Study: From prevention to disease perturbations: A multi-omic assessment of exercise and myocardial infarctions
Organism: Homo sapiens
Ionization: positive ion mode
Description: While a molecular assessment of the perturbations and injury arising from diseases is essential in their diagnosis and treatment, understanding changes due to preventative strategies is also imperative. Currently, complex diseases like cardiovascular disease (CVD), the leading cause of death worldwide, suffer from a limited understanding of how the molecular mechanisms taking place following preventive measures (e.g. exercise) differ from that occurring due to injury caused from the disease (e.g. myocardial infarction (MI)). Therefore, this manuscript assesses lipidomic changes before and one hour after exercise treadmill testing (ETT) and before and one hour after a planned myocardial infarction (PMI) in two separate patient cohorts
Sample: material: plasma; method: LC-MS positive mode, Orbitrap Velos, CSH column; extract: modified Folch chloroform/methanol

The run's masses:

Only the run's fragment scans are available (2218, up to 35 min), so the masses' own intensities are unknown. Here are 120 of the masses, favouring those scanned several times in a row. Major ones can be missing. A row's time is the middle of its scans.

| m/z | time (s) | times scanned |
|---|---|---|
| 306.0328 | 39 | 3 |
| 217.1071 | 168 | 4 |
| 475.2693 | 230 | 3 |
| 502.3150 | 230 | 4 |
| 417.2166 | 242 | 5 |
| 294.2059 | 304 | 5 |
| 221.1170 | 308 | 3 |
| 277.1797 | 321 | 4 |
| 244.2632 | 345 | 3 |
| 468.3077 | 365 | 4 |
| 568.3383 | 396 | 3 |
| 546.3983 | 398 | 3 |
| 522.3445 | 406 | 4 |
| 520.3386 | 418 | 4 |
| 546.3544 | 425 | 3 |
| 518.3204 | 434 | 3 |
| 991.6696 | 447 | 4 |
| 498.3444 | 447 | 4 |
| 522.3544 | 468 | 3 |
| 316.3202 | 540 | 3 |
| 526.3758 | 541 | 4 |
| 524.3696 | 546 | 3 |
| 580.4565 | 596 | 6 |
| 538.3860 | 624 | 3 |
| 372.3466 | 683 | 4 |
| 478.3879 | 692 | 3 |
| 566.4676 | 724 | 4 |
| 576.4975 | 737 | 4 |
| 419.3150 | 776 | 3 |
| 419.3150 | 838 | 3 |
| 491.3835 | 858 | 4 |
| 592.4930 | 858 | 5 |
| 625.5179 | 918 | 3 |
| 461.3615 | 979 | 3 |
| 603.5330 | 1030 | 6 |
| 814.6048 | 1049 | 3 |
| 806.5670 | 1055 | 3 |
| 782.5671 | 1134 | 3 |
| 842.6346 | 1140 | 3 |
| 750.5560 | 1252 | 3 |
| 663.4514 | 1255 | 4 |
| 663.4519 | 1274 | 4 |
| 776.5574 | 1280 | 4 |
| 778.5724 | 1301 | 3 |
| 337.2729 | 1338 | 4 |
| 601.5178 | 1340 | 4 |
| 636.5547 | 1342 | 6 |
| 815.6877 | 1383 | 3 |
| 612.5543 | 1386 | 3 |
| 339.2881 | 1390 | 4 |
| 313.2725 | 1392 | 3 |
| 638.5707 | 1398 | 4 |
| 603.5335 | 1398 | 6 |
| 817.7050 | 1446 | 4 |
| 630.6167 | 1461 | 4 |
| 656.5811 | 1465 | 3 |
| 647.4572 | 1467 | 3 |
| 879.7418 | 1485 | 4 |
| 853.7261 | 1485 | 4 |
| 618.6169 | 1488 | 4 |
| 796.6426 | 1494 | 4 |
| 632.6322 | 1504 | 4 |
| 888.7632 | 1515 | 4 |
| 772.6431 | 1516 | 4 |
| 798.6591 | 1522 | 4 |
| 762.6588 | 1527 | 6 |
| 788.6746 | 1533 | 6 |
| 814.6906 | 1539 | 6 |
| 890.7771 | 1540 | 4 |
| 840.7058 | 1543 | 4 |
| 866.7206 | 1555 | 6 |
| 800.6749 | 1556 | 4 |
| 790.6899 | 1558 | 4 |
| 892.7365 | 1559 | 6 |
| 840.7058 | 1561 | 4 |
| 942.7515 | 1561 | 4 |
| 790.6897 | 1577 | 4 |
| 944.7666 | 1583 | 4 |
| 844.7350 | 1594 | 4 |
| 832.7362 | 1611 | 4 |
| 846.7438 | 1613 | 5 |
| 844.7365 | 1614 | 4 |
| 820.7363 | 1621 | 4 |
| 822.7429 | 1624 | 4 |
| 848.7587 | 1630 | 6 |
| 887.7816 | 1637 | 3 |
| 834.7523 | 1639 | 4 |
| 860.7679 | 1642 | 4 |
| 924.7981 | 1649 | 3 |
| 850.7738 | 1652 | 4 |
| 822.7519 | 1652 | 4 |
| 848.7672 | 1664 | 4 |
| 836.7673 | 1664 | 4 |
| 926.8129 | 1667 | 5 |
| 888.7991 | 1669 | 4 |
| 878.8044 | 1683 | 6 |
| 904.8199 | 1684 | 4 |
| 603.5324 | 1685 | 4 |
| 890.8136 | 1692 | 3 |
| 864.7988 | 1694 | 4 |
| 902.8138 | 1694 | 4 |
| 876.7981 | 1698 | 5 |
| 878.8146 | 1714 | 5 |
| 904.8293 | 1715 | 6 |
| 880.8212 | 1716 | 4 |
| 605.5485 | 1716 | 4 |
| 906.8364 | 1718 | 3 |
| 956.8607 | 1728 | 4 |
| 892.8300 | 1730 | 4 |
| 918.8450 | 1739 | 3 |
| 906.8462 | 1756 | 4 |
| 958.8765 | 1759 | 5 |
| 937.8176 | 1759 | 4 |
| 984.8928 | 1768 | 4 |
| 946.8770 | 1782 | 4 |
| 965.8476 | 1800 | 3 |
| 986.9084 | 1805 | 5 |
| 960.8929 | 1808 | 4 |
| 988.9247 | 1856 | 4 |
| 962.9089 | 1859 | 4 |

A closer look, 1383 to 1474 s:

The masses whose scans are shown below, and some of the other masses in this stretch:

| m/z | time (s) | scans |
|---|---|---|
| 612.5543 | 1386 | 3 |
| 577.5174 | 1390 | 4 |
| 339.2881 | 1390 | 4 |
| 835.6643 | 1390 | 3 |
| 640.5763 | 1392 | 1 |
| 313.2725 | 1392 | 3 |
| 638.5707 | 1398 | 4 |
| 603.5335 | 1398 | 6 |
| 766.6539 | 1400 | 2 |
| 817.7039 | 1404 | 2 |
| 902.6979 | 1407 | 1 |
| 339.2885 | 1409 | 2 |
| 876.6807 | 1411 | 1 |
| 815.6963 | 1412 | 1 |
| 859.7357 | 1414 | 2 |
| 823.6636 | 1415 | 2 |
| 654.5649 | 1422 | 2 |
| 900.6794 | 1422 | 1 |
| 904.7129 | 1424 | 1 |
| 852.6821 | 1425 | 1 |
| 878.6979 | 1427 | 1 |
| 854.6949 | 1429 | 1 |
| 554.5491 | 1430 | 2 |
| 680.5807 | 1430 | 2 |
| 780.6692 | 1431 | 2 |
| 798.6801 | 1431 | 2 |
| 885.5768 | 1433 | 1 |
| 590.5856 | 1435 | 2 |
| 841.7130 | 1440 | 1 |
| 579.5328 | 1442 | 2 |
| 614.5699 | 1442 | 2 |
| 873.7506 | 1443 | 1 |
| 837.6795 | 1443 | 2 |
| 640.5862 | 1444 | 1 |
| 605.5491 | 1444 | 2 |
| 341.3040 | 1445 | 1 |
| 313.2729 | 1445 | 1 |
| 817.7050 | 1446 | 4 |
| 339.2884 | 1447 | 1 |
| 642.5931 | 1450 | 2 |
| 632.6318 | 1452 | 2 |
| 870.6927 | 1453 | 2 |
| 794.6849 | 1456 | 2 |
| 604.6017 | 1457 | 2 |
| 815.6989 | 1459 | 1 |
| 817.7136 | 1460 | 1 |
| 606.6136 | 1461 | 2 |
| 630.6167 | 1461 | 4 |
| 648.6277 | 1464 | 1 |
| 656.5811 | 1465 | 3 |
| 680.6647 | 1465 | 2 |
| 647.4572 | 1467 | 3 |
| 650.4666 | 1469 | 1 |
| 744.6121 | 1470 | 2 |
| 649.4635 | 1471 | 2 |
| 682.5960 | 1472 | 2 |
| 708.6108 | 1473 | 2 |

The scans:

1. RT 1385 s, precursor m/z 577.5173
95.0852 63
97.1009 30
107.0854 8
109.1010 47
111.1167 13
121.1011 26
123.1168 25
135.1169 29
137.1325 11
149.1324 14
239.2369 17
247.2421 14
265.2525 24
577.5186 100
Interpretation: Composition C37H69O4+; not identified further. Class: Glycerolipids.
Assigned peaks: 95.0852 C7H11+ | 97.1009 C7H13+ | 107.0854 C8H11+ | 109.1010 C8H13+ | 111.1167 C8H15+ | 121.1011 C9H13+ | 123.1168 C9H15+ | 135.1169 C10H15+ | 137.1325 C10H17+ | 149.1324 C11H17+ | 239.2369 C16H31O+ | 247.2421 C18H31+ | 265.2525 C18H33O+ | 577.5186 precursor

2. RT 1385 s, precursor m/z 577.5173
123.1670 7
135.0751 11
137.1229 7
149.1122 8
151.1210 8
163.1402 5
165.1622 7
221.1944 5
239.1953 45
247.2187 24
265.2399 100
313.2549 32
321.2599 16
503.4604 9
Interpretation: Best ion formula, uncertain: C37H69O4+. This scan alone may not settle the call. Much of the strong signal is not assigned to this ion.

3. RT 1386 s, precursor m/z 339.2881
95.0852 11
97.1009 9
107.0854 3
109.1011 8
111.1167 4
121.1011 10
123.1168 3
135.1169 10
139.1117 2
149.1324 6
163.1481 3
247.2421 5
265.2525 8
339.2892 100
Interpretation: Composition C21H39O3+; not identified further. Possibly formed in the source.
Assigned peaks: 95.0852 C7H11+ | 97.1009 C7H13+ | 107.0854 C8H11+ | 109.1011 C8H13+ | 111.1167 C8H15+ | 121.1011 C9H13+ | 123.1168 C9H15+ | 135.1169 C10H15+ | 139.1117 C9H15O+ | 149.1324 C11H17+ | 163.1481 C12H19+ | 247.2421 C18H31+ | 265.2525 C18H33O+ | 339.2892 precursor

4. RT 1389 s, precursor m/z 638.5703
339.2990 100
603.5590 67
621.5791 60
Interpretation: Best ion formula, uncertain: C39H76NO5+. Much of the strong signal is not assigned to this ion.

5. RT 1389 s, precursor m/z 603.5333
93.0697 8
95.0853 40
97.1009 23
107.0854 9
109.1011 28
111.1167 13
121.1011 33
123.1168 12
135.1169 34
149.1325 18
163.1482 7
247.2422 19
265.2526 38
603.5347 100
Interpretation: C39H71O4+; most likely C39H72O5 as [M+H-H2O]+. No structure assigned. Class: Glycerolipids.
Assigned peaks: 93.0697 C7H9+ | 95.0853 C7H11+ | 97.1009 C7H13+ | 107.0854 C8H11+ | 109.1011 C8H13+ | 111.1167 C8H15+ | 121.1011 C9H13+ | 123.1168 C9H15+ | 135.1169 C10H15+ | 149.1325 C11H17+ | 163.1482 C12H19+ | 247.2422 C18H31+ | 265.2526 C18H33O+ | 603.5347 precursor

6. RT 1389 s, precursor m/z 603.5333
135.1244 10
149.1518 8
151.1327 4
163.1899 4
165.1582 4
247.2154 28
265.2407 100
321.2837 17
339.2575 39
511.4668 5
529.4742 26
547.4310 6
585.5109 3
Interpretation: Best ion formula, uncertain: C39H71O4+. This scan alone may not settle the call. Much of the strong signal is not assigned to this ion.

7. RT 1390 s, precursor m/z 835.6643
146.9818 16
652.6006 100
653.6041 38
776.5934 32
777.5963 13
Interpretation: C47H93N2NaO6P+; most likely C47H93N2O6P as [M+Na]+. No structure assigned. Class: Sphingolipids.
Assigned peaks: 146.9818 C2H5NaO4P+ | 776.5934 C44H84NNaO6P+

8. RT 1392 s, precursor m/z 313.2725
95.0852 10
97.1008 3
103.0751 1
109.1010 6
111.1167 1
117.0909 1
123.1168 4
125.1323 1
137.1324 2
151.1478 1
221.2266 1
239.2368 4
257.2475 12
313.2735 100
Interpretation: Composition C19H37O3+; not identified further. Class: Glycerolipids.
Assigned peaks: 95.0852 C7H11+ | 97.1008 C7H13+ | 103.0751 C5H11O2+ | 109.1010 C8H13+ | 111.1167 C8H15+ | 117.0909 C6H13O2+ | 123.1168 C9H15+ | 125.1323 C9H17+ | 137.1324 C10H17+ | 151.1478 C11H19+ | 221.2266 C16H29+ | 239.2368 C16H31O+ | 257.2475 C16H33O2+ | 313.2735 precursor

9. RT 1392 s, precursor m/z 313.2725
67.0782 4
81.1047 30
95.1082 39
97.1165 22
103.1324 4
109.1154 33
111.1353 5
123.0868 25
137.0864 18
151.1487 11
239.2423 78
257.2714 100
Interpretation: Composition C19H37O3+; not identified further. This scan alone may not settle the call. Much of the strong signal is not assigned to this ion.

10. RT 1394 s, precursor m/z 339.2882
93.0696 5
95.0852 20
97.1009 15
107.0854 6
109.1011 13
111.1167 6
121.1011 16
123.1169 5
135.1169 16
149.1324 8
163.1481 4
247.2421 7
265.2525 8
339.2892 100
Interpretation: Composition C21H39O3+; not identified further. Possibly formed in the source.
Assigned peaks: 93.0696 C7H9+ | 95.0852 C7H11+ | 97.1009 C7H13+ | 107.0854 C8H11+ | 109.1011 C8H13+ | 111.1167 C8H15+ | 121.1011 C9H13+ | 123.1169 C9H15+ | 135.1169 C10H15+ | 149.1324 C11H17+ | 163.1481 C12H19+ | 247.2421 C18H31+ | 265.2525 C18H33O+ | 339.2892 precursor

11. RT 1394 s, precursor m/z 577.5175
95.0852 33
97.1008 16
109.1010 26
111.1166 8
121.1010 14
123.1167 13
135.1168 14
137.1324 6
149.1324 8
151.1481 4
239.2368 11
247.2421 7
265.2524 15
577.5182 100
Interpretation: Composition C37H69O4+; not identified further. Class: Glycerolipids.
Assigned peaks: 95.0852 C7H11+ | 97.1008 C7H13+ | 109.1010 C8H13+ | 111.1166 C8H15+ | 121.1010 C9H13+ | 123.1167 C9H15+ | 135.1168 C10H15+ | 137.1324 C10H17+ | 149.1324 C11H17+ | 151.1481 C11H19+ | 239.2368 C16H31O+ | 247.2421 C18H31+ | 265.2524 C18H33O+ | 577.5182 precursor

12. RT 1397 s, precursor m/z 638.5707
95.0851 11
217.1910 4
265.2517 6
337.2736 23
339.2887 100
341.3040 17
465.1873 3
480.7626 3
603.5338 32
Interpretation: Level 3: DG 18:1_18:1 | C39H72O5 | [M+NH4]+.
Assigned peaks: 95.0851 C7H11+ | 265.2517 C18H33O+ | 337.2736 C21H37O3+ | 339.2887 C21H39O3+ | 341.3040 C21H41O3+ | 603.5338 C39H71O4+

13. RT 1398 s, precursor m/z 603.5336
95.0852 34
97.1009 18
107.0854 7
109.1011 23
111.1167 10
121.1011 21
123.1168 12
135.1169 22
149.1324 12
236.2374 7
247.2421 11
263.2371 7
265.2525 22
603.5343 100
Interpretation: Composition C39H71O4+; not identified further. Class: Glycerolipids.
Assigned peaks: 95.0852 C7H11+ | 97.1009 C7H13+ | 107.0854 C8H11+ | 109.1011 C8H13+ | 111.1167 C8H15+ | 121.1011 C9H13+ | 123.1168 C9H15+ | 135.1169 C10H15+ | 149.1324 C11H17+ | 247.2421 C18H31+ | 263.2371 C18H31O+ | 265.2525 C18H33O+ | 603.5343 precursor

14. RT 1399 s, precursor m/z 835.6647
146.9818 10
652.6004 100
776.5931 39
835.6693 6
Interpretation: [M+Na]+ of SM 42:2;O2, C47H93N2O6P.
Assigned peaks: 146.9818 C2H5NaO4P+ | 776.5931 C44H84NNaO6P+ | 835.6693 precursor

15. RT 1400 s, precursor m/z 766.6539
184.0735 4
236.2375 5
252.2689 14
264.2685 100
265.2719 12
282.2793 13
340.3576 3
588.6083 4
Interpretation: C46H88NO7+; most likely C46H89NO8 as [M+H-H2O]+. No structure assigned. Class: Sphingolipids.
Assigned peaks: 236.2375 C16H30N+ | 252.2689 C17H34N+ | 264.2685 C18H34N+ | 282.2793 C18H36NO+ | 588.6083 C40H78NO+

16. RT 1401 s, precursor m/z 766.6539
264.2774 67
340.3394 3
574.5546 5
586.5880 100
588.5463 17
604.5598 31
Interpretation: Composition C46H88NO7+; not identified further. This scan alone may not settle the call.

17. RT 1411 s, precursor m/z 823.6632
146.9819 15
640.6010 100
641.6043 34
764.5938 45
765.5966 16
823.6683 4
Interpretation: C46H93N2NaO6P+; most likely C46H93N2O6P as [M+Na]+. No structure assigned. Class: Sphingolipids.
Assigned peaks: 146.9819 C2H5NaO4P+ | 764.5938 C43H84NNaO6P+ | 823.6683 precursor

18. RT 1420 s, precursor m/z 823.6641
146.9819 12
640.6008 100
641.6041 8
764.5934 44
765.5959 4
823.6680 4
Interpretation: C46H93N2NaO6P+; most likely C46H93N2O6P as [M+Na]+. No structure assigned. Class: Sphingolipids.
Assigned peaks: 146.9819 C2H5NaO4P+ | 764.5934 C43H84NNaO6P+ | 823.6680 precursor

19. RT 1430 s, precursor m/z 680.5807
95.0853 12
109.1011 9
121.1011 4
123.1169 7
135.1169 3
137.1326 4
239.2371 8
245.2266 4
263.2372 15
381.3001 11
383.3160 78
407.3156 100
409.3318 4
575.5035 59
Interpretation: C41H78NO6+; most likely C41H74O6 as [M+NH4]+. No structure assigned. Class: Glycerolipids.
Assigned peaks: 95.0853 C7H11+ | 109.1011 C8H13+ | 121.1011 C9H13+ | 123.1169 C9H15+ | 137.1326 C10H17+ | 239.2371 C16H31O+ | 245.2266 C18H29+ | 263.2372 C18H31O+ | 381.3001 C23H41O4+ | 383.3160 C23H43O4+ | 407.3156 C25H43O4+ | 575.5035 C37H67O4+

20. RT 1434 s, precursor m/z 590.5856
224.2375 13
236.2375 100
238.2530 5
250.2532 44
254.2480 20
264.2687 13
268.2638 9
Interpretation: Composition C39H76NO2+; not identified further. Class: Sphingolipids.
Assigned peaks: 224.2375 C15H30N+ | 236.2375 C16H30N+ | 238.2530 C16H32N+ | 250.2532 C17H32N+ | 254.2480 C16H32NO+ | 264.2687 C18H34N+ | 268.2638 C17H34NO+

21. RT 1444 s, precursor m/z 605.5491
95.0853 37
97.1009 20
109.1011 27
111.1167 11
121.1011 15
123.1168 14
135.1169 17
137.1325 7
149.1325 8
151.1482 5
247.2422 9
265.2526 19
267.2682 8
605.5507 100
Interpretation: C39H73O4+; most likely C39H74O5 as [M+H-H2O]+. No structure assigned. Class: Glycerolipids.
Assigned peaks: 95.0853 C7H11+ | 97.1009 C7H13+ | 109.1011 C8H13+ | 111.1167 C8H15+ | 121.1011 C9H13+ | 123.1168 C9H15+ | 135.1169 C10H15+ | 137.1325 C10H17+ | 149.1325 C11H17+ | 151.1482 C11H19+ | 247.2422 C18H31+ | 265.2526 C18H33O+ | 267.2682 C18H35O+ | 605.5507 precursor

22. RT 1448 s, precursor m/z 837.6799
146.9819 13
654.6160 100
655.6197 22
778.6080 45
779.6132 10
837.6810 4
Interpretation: C47H95N2NaO6P+; most likely C47H95N2O6P as [M+Na]+. No structure assigned. Class: Sphingolipids.
Assigned peaks: 146.9819 C2H5NaO4P+ | 778.6080 C44H86NNaO6P+ | 837.6810 precursor

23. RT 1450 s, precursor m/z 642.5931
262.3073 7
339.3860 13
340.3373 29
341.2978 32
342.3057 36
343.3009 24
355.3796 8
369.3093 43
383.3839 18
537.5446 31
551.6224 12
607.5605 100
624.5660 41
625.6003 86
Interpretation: Best ion formula, uncertain: C39H78NO5+. The selected precursor is its M+2 isotope peak.

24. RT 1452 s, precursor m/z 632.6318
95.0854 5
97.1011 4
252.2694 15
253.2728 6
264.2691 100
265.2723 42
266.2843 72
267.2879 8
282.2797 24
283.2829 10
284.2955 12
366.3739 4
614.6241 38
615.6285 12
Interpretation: Level 3: Cer 18:1;O2/24:0 | C42H83NO3 | [M+H-H2O]+.
Assigned peaks: 95.0854 C7H11+ | 97.1011 C7H13+ | 252.2694 C17H34N+ | 264.2691 C18H34N+ | 266.2843 C18H36N+ | 282.2797 C18H36NO+ | 284.2955 C18H38NO+ | 366.3739 C24H48NO+ | 614.6241 C42H80NO+

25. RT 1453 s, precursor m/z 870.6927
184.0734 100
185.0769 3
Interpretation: C50H97NO8P+; most likely C50H96NO8P as [M+H]+. No structure assigned. Class: Glycerophospholipids.
Assigned peaks: 184.0734 C5H15NO4P+

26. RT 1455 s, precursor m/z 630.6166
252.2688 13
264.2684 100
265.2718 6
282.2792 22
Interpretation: Level 3: Cer 18:1;O2/24:1 | C42H81NO3 | [M+H-H2O]+. Double-bond positions are not determined.
Assigned peaks: 252.2688 C17H34N+ | 264.2684 C18H34N+ | 282.2792 C18H36NO+

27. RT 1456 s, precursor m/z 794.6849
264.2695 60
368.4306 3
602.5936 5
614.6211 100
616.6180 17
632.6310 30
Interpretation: C48H92NO7+; most likely C48H93NO8 as [M+H-H2O]+. No structure assigned. Class: Sphingolipids.
Assigned peaks: 264.2695 C18H34N+ | 614.6211 C42H80NO+ | 632.6310 C42H82NO2+

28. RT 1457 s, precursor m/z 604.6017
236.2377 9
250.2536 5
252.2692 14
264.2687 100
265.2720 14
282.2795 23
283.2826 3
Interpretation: ceramide; Cer 18:1;O2/22:0; C40H79NO3; [M+H-H2O]+.
Assigned peaks: 236.2377 C16H30N+ | 250.2536 C17H32N+ | 252.2692 C17H34N+ | 264.2687 C18H34N+ | 282.2795 C18H36NO+

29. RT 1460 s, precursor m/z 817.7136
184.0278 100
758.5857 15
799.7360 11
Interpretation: C47H98N2O6P+; most likely C47H97N2O6P as [M+H]+. No structure assigned. Class: Sphingolipids. This scan alone may not settle the call.
Assigned peaks: 184.0278 C8H9O3P+•

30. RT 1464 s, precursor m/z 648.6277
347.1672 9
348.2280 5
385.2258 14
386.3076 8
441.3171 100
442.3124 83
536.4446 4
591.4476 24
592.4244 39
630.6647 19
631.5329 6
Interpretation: Composition C42H82NO3+; not identified further. This scan alone may not settle the call.

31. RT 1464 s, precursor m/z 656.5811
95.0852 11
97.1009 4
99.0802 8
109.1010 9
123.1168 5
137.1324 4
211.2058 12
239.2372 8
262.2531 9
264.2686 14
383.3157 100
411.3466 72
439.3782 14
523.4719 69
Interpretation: Level 3: TG 36:0 | C39H74O6 | [M+NH4]+.
Assigned peaks: 95.0852 C7H11+ | 99.0802 C6H11O+ | 109.1010 C8H13+ | 123.1168 C9H15+ | 211.2058 C14H27O+ | 239.2372 C16H31O+ | 262.2531 C18H32N+ | 264.2686 C18H34N+ | 383.3157 C23H43O4+ | 411.3466 C25H47O4+ | 439.3782 C27H51O4+ | 523.4719 C33H63O4+

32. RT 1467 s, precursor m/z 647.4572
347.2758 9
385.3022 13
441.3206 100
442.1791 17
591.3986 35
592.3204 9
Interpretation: Composition C42H64O3P+; not identified further. This scan alone may not settle the call.

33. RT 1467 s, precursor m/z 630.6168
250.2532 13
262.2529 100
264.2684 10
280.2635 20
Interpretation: Composition C42H80NO2+; not identified further. Class: Fatty Acyls.
Assigned peaks: 250.2532 C17H32N+ | 262.2529 C18H32N+ | 264.2684 C18H34N+ | 280.2635 C18H34NO+

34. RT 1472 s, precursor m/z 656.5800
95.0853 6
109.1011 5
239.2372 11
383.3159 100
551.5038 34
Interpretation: C39H78NO6+; most likely C39H74O6 as [M+NH4]+. No structure assigned. Class: Glycerolipids.
Assigned peaks: 95.0853 C7H11+ | 109.1011 C8H13+ | 239.2372 C16H31O+ | 383.3159 C23H43O4+ | 551.5038 C35H67O4+

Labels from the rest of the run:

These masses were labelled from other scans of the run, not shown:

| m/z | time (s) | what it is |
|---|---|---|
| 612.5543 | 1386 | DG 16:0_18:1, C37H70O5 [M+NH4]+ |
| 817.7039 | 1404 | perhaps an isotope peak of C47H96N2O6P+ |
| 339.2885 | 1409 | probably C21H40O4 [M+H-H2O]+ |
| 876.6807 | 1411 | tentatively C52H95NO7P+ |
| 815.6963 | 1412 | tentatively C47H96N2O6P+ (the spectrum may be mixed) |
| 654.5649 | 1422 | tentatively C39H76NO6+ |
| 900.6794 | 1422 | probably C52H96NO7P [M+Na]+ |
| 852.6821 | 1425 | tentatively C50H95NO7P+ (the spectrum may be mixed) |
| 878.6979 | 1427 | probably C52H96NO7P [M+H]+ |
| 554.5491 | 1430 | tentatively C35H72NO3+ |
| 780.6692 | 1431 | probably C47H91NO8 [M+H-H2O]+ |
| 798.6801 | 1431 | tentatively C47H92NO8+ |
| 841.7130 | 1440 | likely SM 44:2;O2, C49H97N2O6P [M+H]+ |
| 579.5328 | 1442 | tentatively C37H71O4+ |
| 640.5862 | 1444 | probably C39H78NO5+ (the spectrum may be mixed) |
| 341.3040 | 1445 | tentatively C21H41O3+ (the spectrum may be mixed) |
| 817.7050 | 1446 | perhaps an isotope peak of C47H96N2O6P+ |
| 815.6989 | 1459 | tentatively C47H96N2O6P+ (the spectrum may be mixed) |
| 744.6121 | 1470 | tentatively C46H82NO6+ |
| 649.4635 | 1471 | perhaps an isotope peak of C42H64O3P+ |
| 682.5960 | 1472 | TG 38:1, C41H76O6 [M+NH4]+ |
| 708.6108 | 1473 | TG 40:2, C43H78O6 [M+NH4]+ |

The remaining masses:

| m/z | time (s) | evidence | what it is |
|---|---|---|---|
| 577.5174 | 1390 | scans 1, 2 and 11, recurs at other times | C37H69O4+ (perhaps background, or a peak's tail) |
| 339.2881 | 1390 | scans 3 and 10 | C21H39O3+ |
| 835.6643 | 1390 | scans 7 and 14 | SM 42:2;O2, C47H93N2O6P [M+Na]+ |
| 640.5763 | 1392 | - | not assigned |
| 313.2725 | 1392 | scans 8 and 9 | C19H37O3+ |
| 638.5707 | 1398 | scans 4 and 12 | DG 18:1_18:1, C39H72O5 [M+NH4]+ |
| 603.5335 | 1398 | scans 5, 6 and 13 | probably C39H72O5 [M+H-H2O]+ |
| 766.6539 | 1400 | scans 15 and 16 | probably C46H89NO8 [M+H-H2O]+ |
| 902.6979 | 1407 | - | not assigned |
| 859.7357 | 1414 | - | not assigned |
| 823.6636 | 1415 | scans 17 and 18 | probably C46H93N2O6P [M+Na]+ |
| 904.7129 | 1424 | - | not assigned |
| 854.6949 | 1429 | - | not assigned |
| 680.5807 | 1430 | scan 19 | probably C41H74O6 [M+NH4]+ |
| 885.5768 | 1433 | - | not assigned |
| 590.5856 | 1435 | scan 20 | C39H76NO2+ |
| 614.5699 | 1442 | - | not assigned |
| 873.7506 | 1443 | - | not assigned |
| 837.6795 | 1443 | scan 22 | probably C47H95N2O6P [M+Na]+ |
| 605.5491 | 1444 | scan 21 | probably C39H74O5 [M+H-H2O]+ |
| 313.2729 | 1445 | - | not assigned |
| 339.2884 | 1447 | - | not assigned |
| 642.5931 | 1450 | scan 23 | perhaps an isotope peak of C39H78NO5+ |
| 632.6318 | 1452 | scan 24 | Cer 18:1;O2/24:0, C42H83NO3 [M+H-H2O]+ |
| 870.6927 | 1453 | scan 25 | probably C50H96NO8P [M+H]+ |
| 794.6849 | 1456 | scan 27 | probably C48H93NO8 [M+H-H2O]+ |
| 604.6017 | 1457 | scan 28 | Cer 18:1;O2/22:0, C40H79NO3 [M+H-H2O]+ |
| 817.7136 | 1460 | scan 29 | probably C47H97N2O6P [M+H]+ |
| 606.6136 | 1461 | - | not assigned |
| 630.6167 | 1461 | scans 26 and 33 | Cer 18:1;O2/24:1, C42H81NO3 [M+H-H2O]+ |
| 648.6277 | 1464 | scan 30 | probably C42H82NO3+ |
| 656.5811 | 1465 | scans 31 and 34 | TG 36:0, C39H74O6 [M+NH4]+ |
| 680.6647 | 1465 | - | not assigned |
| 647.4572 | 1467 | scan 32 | probably C42H64O3P+ |
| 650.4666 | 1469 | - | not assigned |